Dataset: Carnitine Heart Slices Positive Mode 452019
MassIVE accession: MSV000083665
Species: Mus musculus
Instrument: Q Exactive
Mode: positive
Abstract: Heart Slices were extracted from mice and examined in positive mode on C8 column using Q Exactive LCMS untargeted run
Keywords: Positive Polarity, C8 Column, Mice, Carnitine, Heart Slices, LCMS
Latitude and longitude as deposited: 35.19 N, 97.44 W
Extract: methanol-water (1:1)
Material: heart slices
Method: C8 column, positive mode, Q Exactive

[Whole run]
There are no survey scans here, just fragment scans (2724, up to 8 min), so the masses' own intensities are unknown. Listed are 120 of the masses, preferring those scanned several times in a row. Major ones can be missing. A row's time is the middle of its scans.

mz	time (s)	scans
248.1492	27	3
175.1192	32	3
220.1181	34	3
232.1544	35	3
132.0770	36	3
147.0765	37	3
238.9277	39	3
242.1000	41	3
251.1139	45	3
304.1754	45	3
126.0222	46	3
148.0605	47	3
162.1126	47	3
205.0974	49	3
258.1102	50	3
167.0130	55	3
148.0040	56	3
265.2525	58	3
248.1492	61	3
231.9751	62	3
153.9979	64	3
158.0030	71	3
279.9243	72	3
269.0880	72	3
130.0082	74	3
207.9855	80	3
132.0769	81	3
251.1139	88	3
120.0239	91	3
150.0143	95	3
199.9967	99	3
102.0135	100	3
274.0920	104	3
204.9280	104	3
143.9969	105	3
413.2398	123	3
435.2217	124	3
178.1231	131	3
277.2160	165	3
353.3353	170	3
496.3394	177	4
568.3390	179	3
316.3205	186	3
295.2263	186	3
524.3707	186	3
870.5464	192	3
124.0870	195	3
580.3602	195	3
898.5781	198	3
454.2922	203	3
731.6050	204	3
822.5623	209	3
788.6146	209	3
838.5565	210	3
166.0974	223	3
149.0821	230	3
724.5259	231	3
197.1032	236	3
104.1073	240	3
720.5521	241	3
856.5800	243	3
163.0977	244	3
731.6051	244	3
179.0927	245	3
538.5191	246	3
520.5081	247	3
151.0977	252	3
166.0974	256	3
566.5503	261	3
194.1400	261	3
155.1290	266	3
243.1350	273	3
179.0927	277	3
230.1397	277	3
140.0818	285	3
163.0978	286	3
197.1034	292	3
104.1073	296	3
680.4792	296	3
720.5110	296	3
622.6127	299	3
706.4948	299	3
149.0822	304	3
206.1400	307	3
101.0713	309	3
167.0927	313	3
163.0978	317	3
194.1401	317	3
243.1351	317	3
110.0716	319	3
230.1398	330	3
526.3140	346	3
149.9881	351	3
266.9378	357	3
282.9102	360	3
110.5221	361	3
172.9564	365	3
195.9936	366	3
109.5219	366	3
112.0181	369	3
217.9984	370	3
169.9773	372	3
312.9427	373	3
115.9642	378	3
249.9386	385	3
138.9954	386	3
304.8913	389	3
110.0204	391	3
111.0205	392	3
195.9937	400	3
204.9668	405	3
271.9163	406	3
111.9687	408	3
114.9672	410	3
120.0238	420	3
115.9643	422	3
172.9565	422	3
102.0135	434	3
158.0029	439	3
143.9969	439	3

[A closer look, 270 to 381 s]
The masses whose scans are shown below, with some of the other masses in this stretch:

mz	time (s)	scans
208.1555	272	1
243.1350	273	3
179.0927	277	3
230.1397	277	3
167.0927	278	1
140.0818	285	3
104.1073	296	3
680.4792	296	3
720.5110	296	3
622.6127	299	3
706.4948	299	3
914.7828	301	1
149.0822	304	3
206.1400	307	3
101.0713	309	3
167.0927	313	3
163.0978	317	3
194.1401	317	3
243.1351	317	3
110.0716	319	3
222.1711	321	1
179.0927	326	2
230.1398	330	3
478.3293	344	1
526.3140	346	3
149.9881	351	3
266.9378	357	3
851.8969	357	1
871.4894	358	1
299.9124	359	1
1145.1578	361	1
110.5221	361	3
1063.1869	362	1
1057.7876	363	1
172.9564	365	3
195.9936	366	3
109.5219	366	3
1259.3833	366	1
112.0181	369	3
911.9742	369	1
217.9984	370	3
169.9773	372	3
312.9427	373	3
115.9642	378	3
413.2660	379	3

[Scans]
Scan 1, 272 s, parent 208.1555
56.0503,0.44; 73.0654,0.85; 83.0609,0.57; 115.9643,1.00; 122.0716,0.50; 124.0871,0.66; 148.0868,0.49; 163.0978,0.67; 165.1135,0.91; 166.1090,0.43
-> Composition C10H18N5+; not identified further. This ion alone may not settle the call. Confidence 0.93.
Annotated peaks: 56.0503 C3H6N+ | 83.0609 C4H7N2+ | 122.0716 C6H8N3+ | 124.0871 C6H10N3+ | 148.0868 C8H10N3+ | 163.0978 C8H11N4+ | 165.1135 C8H13N4+ | 166.1090 C7H12N5+

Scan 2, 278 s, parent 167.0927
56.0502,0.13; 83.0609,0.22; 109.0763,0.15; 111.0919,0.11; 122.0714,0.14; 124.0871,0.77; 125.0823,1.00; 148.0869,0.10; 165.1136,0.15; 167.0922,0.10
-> C7H11N4O+; most likely C7H10N4O as [M+H]+. No structure assigned. Confidence 0.86. Class: Organonitrogen compounds.
Structure candidates for C7H10N4O [M+H]+, most likely first: 0.09 CC(=O)Nc1nc(C)nc(C)n1 (in silico) | 0.05 CC(=O)Nc1nnc(C)c(C)n1 (in silico) | 0.04 N-(4-amino-2-methylpyrimidin-5-yl)acetamide, CC(=O)Nc1cnc(C)nc1N | 0.82 not listed
Annotated peaks: 56.0502 C3H6N+ | 83.0609 C4H7N2+ | 109.0763 C6H9N2+ | 111.0919 C6H11N2+ | 122.0714 C6H8N3+ | 124.0871 C6H10N3+ | 125.0823 C5H9N4+ | 167.0922 C7H11N4O+ precursor

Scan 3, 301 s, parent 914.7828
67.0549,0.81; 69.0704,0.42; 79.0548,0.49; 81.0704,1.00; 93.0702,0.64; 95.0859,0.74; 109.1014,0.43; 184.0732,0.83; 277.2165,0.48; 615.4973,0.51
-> Low-mass fragments fit 109.1014 C8H13+, 95.0859 C7H11+, 93.0702 C7H9+, 81.0704 C6H9+, 79.0548 C6H7+, 69.0704 C5H9+, 67.0549 C5H7+.

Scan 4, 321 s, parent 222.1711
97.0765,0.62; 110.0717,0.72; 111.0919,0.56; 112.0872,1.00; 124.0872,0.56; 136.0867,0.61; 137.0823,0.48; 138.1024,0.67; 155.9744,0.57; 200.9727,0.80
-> Ion formula probably C11H20N5+. The call may need more than this one scan. Confidence 0.81.
Annotated peaks: 97.0765 C5H9N2+ | 110.0717 C5H8N3+ | 111.0919 C6H11N2+ | 112.0872 C5H10N3+ | 124.0872 C6H10N3+ | 136.0867 C7H10N3+ | 137.0823 C6H9N4+ | 138.1024 C7H12N3+

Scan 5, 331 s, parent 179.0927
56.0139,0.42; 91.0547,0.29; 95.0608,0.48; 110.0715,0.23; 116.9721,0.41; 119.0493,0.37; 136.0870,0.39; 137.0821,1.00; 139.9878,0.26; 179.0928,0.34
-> C8H11N4O+; most likely C8H10N4O as [M+H]+. No structure assigned. Confidence 0.81.
Annotated peaks: 56.0139 C2H2NO+ | 95.0608 C5H7N2+ | 110.0715 C5H8N3+ | 136.0870 C7H10N3+ | 137.0821 C6H9N4+ | 179.0928 C8H11N4O+ precursor

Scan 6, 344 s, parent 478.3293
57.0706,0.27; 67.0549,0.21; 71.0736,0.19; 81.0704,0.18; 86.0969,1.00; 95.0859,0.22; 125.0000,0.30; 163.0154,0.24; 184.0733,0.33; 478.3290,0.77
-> Probably LPC 16:0, C24H50NO7P, as [M+H-H2O]+. Confidence 0.77.
Annotated peaks: 57.0706 C4H9+ | 67.0549 C5H7+ | 81.0704 C6H9+ | 86.0969 C5H12N+ | 95.0859 C7H11+ | 125.0000 C2H6O4P+ | 163.0154 C5H8O4P+ | 184.0733 C5H15NO4P+ | 478.3290 C24H49NO6P+ precursor

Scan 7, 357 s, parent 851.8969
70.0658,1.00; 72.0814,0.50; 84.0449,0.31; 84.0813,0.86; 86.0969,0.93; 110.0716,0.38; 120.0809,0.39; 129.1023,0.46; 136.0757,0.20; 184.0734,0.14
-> Low-mass fragments fit 120.0809 C8H10N+, 110.0716 C5H8N3+, 86.0969 C5H12N+, 84.0813 C5H10N+, 84.0449 C4H6NO+, 72.0814 C4H10N+, 70.0658 C4H8N+.

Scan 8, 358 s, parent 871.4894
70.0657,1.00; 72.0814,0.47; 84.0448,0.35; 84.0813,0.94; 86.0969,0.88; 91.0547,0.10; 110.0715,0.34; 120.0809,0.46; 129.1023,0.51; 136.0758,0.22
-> Low-mass fragments fit 120.0809 C8H10N+, 110.0715 C5H8N3+, 91.0547 C7H7+, 86.0969 C5H12N+, 84.0813 C5H10N+, 84.0448 C4H6NO+, 72.0814 C4H10N+, 70.0657 C4H8N+.

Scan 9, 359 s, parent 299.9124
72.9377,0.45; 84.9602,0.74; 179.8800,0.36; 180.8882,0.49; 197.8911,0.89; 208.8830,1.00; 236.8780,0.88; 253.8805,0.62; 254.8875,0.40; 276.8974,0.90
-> Reads as inorganic or metal-containing ion. Confidence 0.80.

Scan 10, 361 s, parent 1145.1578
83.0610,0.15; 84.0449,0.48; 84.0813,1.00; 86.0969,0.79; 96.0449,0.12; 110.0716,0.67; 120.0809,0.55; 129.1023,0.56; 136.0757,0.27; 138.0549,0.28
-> Low-mass fragments fit 120.0809 C8H10N+, 110.0716 C5H8N3+, 96.0449 C5H6NO+, 86.0969 C5H12N+, 84.0813 C5H10N+, 84.0449 C4H6NO+, 83.0610 C4H7N2+.

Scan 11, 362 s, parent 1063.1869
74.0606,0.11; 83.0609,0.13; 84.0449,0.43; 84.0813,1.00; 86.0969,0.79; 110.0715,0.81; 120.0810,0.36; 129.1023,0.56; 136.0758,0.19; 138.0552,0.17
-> Low-mass fragments fit 138.0552 C7H8NO2+, 120.0810 C8H10N+, 110.0715 C5H8N3+, 86.0969 C5H12N+, 84.0813 C5H10N+, 84.0449 C4H6NO+, 83.0609 C4H7N2+, 74.0606 C3H8NO+.

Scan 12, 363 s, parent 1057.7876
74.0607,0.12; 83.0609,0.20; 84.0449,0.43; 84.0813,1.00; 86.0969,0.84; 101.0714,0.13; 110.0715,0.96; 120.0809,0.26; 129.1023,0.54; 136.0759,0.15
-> Low-mass fragments fit 120.0809 C8H10N+, 110.0715 C5H8N3+, 101.0714 C4H9N2O+, 86.0969 C5H12N+, 84.0813 C5H10N+, 84.0449 C4H6NO+, 83.0609 C4H7N2+, 74.0607 C3H8NO+.

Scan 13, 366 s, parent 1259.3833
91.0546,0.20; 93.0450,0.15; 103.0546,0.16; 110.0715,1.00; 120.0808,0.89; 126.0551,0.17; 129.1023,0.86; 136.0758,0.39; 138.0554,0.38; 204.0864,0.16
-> Low-mass fragments fit 138.0554 C7H8NO2+, 120.0808 C8H10N+, 110.0715 C5H8N3+, 103.0546 C8H7+, 93.0450 C5H5N2+, 91.0546 C7H7+.

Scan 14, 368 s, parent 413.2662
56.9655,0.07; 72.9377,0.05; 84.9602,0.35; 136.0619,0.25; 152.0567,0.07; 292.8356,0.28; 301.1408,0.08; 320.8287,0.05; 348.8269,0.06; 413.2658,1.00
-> Ion formula probably C24H38NaO4+.

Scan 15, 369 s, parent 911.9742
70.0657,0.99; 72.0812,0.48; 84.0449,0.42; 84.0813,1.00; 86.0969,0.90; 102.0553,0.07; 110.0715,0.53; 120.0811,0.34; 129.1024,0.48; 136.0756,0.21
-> Low-mass fragments fit 120.0811 C8H10N+, 110.0715 C5H8N3+, 102.0553 C4H8NO2+, 86.0969 C5H12N+, 84.0813 C5H10N+, 84.0449 C4H6NO+, 72.0812 C4H10N+, 70.0657 C4H8N+.

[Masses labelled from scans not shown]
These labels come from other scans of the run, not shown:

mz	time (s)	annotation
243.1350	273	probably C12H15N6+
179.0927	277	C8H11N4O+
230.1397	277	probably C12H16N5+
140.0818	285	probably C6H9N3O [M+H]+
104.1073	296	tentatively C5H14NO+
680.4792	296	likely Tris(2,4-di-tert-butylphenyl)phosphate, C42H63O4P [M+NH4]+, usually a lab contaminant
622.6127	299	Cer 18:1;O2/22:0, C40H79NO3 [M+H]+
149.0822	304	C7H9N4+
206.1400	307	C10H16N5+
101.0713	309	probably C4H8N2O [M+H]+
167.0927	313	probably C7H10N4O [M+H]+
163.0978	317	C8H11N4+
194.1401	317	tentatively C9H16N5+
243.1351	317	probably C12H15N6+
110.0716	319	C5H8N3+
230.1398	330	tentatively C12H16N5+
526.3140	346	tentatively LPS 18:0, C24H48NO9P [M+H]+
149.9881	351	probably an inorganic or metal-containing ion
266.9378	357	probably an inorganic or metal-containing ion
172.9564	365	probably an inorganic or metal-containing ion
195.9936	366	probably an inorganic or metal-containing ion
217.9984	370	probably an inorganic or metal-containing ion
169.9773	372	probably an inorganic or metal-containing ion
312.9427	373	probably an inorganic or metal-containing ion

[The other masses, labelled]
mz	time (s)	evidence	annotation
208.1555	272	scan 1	probably C10H18N5+
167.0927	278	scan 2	probably C7H10N4O [M+H]+
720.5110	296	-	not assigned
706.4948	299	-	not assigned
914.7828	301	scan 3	not assigned
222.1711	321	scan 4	tentatively C11H20N5+
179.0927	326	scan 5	probably C8H10N4O [M+H]+
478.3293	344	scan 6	likely LPC 16:0, C24H50NO7P [M+H-H2O]+
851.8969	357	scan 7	not assigned
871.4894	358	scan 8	not assigned
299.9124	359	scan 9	probably an inorganic or metal-containing ion
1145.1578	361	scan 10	not assigned
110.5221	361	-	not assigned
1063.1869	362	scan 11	not assigned
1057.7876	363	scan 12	not assigned
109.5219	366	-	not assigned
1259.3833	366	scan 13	not assigned
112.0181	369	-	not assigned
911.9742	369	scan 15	not assigned
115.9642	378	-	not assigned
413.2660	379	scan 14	tentatively C24H38NaO4+